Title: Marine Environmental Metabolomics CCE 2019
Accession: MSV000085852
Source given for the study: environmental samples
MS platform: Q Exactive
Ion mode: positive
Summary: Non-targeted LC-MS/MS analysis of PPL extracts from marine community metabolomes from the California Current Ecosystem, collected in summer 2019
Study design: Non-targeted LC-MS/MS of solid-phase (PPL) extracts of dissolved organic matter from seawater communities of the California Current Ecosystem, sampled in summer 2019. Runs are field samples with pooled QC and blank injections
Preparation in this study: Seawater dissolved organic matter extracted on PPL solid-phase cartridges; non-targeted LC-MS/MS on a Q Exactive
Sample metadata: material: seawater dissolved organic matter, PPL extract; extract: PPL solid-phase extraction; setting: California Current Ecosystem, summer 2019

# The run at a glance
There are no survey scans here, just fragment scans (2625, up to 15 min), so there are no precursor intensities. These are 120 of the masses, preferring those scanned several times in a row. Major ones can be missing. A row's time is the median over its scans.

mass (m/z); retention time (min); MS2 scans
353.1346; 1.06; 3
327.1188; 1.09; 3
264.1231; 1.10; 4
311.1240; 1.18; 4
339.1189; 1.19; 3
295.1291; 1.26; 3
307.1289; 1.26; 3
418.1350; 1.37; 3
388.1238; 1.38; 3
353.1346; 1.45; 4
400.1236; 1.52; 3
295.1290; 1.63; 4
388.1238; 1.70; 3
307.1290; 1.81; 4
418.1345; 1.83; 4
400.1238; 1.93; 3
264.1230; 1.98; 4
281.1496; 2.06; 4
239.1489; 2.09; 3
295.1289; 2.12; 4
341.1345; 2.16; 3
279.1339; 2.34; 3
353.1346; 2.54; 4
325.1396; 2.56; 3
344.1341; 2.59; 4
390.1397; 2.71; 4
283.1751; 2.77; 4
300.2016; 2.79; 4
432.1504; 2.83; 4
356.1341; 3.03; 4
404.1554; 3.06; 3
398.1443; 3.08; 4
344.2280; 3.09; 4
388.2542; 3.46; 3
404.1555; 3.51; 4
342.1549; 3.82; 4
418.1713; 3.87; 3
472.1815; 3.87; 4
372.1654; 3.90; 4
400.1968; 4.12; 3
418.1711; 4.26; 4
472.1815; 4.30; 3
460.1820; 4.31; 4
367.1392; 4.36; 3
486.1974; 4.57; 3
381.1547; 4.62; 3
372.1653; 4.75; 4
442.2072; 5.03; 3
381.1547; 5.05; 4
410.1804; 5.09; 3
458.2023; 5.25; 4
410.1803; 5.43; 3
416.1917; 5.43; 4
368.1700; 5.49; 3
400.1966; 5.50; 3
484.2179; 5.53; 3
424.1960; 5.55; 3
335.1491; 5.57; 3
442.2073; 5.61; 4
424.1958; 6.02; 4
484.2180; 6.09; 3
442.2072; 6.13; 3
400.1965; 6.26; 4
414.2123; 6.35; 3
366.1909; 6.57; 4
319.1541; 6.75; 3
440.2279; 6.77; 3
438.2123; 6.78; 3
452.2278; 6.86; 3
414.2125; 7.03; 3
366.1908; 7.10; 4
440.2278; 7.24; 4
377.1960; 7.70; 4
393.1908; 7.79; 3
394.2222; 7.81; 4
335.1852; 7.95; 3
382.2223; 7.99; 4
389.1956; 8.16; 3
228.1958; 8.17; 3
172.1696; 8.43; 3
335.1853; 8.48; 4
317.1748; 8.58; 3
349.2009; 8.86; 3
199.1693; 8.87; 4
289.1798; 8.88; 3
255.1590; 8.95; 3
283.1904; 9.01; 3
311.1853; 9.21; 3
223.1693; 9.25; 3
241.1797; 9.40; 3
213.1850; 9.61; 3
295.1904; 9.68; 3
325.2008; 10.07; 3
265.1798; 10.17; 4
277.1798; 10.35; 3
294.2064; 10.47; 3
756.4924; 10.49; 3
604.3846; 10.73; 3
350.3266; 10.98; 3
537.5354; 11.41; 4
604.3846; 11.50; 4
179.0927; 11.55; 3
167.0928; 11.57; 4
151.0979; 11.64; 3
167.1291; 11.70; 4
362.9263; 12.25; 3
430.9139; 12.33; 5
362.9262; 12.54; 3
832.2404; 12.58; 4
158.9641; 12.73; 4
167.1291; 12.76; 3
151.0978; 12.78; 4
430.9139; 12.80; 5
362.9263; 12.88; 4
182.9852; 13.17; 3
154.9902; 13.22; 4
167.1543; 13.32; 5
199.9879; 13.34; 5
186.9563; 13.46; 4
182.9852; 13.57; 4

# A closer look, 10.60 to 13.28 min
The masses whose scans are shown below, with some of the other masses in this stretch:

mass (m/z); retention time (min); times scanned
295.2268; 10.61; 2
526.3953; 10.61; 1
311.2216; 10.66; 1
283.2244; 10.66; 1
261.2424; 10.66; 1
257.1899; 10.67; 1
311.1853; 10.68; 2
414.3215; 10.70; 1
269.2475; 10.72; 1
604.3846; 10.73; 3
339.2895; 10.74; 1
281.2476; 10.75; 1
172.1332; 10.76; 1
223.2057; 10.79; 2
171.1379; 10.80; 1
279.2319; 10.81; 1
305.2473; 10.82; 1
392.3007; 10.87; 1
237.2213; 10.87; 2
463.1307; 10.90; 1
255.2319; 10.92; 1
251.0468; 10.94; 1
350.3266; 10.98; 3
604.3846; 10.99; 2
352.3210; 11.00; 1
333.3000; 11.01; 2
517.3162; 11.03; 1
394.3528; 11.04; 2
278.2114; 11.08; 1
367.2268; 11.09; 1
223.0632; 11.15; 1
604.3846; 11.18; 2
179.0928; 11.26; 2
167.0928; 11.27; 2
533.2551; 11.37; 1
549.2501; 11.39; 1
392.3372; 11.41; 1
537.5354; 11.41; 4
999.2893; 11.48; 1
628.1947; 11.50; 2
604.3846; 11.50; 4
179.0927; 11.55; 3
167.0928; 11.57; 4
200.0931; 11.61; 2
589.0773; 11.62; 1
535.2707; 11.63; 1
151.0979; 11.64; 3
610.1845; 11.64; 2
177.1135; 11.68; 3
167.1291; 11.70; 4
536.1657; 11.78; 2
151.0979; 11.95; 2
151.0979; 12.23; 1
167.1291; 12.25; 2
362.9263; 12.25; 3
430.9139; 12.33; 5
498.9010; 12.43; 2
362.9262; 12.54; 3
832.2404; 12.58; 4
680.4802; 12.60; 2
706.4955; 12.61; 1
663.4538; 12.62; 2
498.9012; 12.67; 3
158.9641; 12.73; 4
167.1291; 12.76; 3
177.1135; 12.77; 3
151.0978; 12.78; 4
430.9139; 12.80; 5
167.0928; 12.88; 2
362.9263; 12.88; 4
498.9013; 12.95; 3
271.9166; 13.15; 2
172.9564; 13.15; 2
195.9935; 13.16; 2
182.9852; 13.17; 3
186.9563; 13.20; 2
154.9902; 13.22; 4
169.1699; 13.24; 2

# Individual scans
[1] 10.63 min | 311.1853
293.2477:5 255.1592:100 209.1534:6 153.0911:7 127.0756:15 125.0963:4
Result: Likely formula C17H26O5 ([M+H]+, ion C17H27O5+). This scan alone may not settle the call.

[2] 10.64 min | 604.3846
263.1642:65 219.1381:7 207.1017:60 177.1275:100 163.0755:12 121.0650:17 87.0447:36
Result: Likely Cc1cc(CCC(=O)OCCOCCOCCOC(=O)CCc2cc(C)c(O)c(C(C)(C)C)c2)cc(C(C)(C)C)c1O (C34H50O8, [M+NH4]+). Class: Benzene and substituted derivatives.
Ranked candidates for C34H50O8 [M+NH4]+:
- 0.85 Cc1cc(CCC(=O)OCCOCCOCCOC(=O)CCc2cc(C)c(O)c(C(C)(C)C)c2)cc(C(C)(C)C)c1O
- 0.15 none of these

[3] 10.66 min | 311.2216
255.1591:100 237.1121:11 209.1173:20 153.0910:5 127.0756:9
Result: Best ion formula, uncertain: C18H31O4+.

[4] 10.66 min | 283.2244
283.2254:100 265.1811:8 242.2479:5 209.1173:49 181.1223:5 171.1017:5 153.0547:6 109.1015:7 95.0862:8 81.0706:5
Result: By mass alone: 81.0706 C6H9+.

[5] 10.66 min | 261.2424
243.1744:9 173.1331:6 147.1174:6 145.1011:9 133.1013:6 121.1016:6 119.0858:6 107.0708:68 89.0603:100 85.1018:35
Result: Tentatively 2-(2-undecoxyethoxy)ethanol, CCCCCCCCCCCOCCOCCO or a related isomer (C15H32O3, [M+H]+).
Ranked candidates for C15H32O3 [M+H]+:
- 0.24 2-(2-undecoxyethoxy)ethanol, CCCCCCCCCCCOCCOCCO
- 0.76 none of these

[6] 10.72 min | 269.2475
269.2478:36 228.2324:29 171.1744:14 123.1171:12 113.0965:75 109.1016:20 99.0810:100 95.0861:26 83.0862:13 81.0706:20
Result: Ion formula C17H33O2+; adduct and structure open.

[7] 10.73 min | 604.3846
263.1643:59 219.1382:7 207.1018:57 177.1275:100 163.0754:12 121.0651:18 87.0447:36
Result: Likely Cc1cc(CCC(=O)OCCOCCOCCOC(=O)CCc2cc(C)c(O)c(C(C)(C)C)c2)cc(C(C)(C)C)c1O (C34H50O8, [M+NH4]+). Class: Benzene and substituted derivatives.
Ranked candidates for C34H50O8 [M+NH4]+:
- 0.85 Cc1cc(CCC(=O)OCCOCCOCCOC(=O)CCc2cc(C)c(O)c(C(C)(C)C)c2)cc(C(C)(C)C)c1O
- 0.15 none of these

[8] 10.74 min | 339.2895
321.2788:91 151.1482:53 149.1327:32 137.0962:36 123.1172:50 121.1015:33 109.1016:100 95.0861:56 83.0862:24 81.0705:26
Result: Ion formula C21H39O3+; adduct and structure open.

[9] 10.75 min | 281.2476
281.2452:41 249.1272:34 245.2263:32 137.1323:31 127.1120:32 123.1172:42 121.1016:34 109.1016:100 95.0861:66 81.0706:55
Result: Ion formula C18H33O2+; adduct and structure open. Class: Fatty Acyls.

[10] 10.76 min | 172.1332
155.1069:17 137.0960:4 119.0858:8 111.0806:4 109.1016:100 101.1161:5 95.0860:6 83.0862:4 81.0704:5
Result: Likely formula C9H14O2 ([M+NH4]+, ion C9H18NO2+).

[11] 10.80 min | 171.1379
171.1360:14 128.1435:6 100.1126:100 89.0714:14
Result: Best ion formula, uncertain: C10H19O2+. The call may need more than this one scan. Some main peaks are unassigned, so the spectrum may be mixed.

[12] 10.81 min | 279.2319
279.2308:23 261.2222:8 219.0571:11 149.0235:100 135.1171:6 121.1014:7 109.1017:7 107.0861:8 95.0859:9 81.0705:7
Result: Ion formula C18H31O2+; adduct and structure open. Some main peaks are unassigned, so the spectrum may be mixed.

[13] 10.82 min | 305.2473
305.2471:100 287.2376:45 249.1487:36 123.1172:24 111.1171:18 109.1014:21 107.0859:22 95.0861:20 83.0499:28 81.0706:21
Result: Ion formula C20H33O2+; adduct and structure open.

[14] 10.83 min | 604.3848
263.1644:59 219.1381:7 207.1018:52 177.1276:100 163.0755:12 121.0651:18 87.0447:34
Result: Likely Cc1cc(CCC(=O)OCCOCCOCCOC(=O)CCc2cc(C)c(O)c(C(C)(C)C)c2)cc(C(C)(C)C)c1O (C34H50O8, [M+NH4]+). Class: Benzene and substituted derivatives.
Ranked candidates for C34H50O8 [M+NH4]+:
- 0.85 Cc1cc(CCC(=O)OCCOCCOCCOC(=O)CCc2cc(C)c(O)c(C(C)(C)C)c2)cc(C(C)(C)C)c1O
- 0.15 none of these

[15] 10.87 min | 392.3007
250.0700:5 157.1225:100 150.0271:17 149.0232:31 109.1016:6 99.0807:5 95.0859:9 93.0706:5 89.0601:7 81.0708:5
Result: Likely formula C20H38O6 ([M+NH4]+, ion C20H42NO6+).
Ranked candidates for C20H38O6 [M+NH4]+:
- 0.38 2-[2-(2-heptanoyloxyethoxy)ethoxy]ethyl heptanoate, CCCCCCC(=O)OCCOCCOCCOC(=O)CCCCCC
- 0.62 none of these

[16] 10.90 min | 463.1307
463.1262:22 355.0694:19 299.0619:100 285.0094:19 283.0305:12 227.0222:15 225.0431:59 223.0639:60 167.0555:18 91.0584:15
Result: Reads as siloxane background ion.

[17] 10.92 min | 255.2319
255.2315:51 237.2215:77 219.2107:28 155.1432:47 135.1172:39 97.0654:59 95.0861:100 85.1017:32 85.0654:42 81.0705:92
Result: Ion formula C16H31O2+; adduct and structure open.

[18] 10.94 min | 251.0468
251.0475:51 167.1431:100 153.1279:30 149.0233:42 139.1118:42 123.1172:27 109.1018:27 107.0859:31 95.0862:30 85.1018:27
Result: By mass alone: 107.0859 C8H11+.

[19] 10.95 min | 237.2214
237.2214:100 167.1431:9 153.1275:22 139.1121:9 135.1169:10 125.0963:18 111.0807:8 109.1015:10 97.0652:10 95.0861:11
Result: Ion formula C16H29O+; adduct and structure open.

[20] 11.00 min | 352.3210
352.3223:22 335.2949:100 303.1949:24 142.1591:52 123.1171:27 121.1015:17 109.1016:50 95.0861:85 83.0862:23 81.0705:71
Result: Ion formula C22H42NO2+; adduct and structure open.

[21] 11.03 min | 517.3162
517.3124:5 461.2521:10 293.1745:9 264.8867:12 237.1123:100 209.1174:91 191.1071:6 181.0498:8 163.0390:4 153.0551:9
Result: Ion formula C30H45O7+; adduct and structure open.

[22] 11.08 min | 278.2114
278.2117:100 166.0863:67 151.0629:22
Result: Likely 2-Ethylhexyl 4-(dimethylamino)benzoate, CCCCC(CC)COC(=O)c1ccc(N(C)C)cc1 (C17H27NO2, [M+H]+). Class: Benzene and substituted derivatives.
Ranked candidates for C17H27NO2 [M+H]+:
- 0.79 2-Ethylhexyl 4-(dimethylamino)benzoate, CCCCC(CC)COC(=O)c1ccc(N(C)C)cc1
- 0.11 octyl 4-(dimethylamino)benzoate, CCCCCCCCOC(=O)c1ccc(N(C)C)cc1
- 0.10 none of these

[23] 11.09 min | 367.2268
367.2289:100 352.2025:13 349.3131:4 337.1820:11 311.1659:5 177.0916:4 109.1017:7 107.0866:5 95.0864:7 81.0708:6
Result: Likely formula C24H30O3 ([M+H]+, ion C24H31O3+).

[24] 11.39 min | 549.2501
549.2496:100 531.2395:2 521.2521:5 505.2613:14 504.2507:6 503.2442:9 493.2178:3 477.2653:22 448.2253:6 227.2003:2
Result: Ion formula C33H33N4O4+; adduct and structure open. Class: Tetrapyrroles and derivatives.

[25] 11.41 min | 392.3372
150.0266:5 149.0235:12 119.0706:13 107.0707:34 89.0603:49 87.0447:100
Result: Best ion formula, uncertain: C21H46NO5+.

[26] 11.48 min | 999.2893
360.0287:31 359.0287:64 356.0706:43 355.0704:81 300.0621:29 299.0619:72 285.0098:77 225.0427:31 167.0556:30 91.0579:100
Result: Reads as siloxane background ion.

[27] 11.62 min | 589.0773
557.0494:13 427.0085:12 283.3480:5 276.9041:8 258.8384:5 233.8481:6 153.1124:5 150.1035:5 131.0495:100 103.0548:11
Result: By mass alone: 150.1035 C8H12N3+, 103.0548 C8H7+.

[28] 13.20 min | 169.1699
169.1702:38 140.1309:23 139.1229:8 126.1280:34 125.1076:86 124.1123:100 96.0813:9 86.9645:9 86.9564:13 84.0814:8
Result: Likely formula C10H20N2 ([M+H]+, ion C10H21N2+).

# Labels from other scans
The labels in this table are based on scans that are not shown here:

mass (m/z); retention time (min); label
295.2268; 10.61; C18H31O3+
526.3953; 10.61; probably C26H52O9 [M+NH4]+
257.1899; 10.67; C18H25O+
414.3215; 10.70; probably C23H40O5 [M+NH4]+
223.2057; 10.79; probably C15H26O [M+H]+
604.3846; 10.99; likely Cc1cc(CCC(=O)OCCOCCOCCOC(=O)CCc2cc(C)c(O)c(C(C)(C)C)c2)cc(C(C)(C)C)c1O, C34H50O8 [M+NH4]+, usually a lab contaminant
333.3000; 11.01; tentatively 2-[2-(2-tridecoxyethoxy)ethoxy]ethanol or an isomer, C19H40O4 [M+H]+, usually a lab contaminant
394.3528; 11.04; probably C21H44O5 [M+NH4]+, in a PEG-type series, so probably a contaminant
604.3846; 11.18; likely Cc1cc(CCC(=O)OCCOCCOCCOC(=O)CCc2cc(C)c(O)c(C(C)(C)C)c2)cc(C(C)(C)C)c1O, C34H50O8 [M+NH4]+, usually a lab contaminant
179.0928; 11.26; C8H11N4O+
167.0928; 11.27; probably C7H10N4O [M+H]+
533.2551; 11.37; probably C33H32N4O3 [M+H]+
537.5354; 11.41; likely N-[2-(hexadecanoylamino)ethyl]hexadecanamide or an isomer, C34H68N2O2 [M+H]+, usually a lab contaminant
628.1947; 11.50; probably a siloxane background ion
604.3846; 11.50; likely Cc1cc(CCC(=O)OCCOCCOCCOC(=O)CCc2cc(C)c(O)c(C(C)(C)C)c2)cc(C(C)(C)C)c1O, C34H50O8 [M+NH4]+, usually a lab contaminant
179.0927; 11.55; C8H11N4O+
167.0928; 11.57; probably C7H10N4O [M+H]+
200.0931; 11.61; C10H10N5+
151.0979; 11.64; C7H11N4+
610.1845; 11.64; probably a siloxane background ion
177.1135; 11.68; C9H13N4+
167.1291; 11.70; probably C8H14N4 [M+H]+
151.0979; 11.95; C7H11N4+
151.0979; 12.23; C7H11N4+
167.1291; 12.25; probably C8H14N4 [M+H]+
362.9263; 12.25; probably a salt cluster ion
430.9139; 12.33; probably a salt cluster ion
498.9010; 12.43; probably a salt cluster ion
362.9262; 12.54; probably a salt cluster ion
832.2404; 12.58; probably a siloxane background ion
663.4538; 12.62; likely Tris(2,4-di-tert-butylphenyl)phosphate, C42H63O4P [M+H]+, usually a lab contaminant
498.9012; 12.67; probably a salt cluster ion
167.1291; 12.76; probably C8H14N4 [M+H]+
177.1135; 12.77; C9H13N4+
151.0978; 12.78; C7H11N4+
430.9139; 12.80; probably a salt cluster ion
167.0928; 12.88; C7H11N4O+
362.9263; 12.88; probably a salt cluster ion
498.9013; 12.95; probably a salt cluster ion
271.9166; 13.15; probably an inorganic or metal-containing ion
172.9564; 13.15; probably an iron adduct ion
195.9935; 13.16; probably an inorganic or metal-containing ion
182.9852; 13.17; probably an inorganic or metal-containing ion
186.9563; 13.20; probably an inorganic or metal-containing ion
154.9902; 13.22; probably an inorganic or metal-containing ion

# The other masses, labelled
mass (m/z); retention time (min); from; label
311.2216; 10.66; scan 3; tentatively C18H31O4+
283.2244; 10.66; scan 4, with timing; probably [M+Na]+ of the molecule that gives 261.2424 (tentatively 2-(2-undecoxyethoxy)ethanol or an isomer), usually a lab contaminant
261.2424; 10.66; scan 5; tentatively 2-(2-undecoxyethoxy)ethanol or an isomer, C15H32O3 [M+H]+, usually a lab contaminant
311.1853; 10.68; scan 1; probably C17H26O5 [M+H]+
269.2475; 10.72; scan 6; C17H33O2+
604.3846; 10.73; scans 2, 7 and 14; likely Cc1cc(CCC(=O)OCCOCCOCCOC(=O)CCc2cc(C)c(O)c(C(C)(C)C)c2)cc(C(C)(C)C)c1O, C34H50O8 [M+NH4]+, usually a lab contaminant
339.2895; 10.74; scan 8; C21H39O3+
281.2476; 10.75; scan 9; C18H33O2+
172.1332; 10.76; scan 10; probably C9H14O2 [M+NH4]+
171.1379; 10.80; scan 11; tentatively C10H19O2+ (the spectrum may be mixed)
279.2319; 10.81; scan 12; probably C18H31O2+ (the spectrum may be mixed)
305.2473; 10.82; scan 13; C20H33O2+
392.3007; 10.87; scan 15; probably C20H38O6 [M+NH4]+
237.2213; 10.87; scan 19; C16H29O+
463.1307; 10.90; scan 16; probably a siloxane background ion
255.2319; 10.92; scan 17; C16H31O2+
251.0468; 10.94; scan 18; unassigned
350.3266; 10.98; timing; probably [M+NH4]+ of the molecule that gives 333.3000 (tentatively 2-[2-(2-tridecoxyethoxy)ethoxy]ethanol or an isomer), usually a lab contaminant
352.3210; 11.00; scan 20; C22H42NO2+
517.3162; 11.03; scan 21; C30H45O7+
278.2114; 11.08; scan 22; likely 2-Ethylhexyl 4-(dimethylamino)benzoate, C17H27NO2 [M+H]+
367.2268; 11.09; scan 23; probably C24H30O3 [M+H]+
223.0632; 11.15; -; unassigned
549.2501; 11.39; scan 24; C33H33N4O4+
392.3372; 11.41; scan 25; tentatively C21H46NO5+
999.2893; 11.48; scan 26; probably a siloxane background ion
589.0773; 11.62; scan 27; unassigned
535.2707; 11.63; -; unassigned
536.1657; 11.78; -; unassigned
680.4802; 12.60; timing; probably [M+NH4]+ of the molecule that gives 663.4538 (likely Tris(2,4-di-tert-butylphenyl)phosphate), usually a lab contaminant
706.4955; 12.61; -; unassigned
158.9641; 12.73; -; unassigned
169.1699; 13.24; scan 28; probably C10H20N2 [M+H]+

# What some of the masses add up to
- At 10.66 min, 2 masses probably come from one molecule, tentatively 2-(2-undecoxyethoxy)ethanol or an isomer (C15H32O3), usually a lab contaminant: 261.2424 [M+H]+ and 283.2244 [M+Na]+.
- At 11.01 min, 2 masses probably come from one molecule, tentatively 2-[2-(2-tridecoxyethoxy)ethoxy]ethanol or an isomer (C19H40O4), usually a lab contaminant: 333.3000 [M+H]+ and 350.3266 [M+NH4]+.
- At 12.62 min, 2 masses probably come from one molecule, likely Tris(2,4-di-tert-butylphenyl)phosphate (C42H63O4P), usually a lab contaminant: 663.4538 [M+H]+ and 680.4802 [M+NH4]+.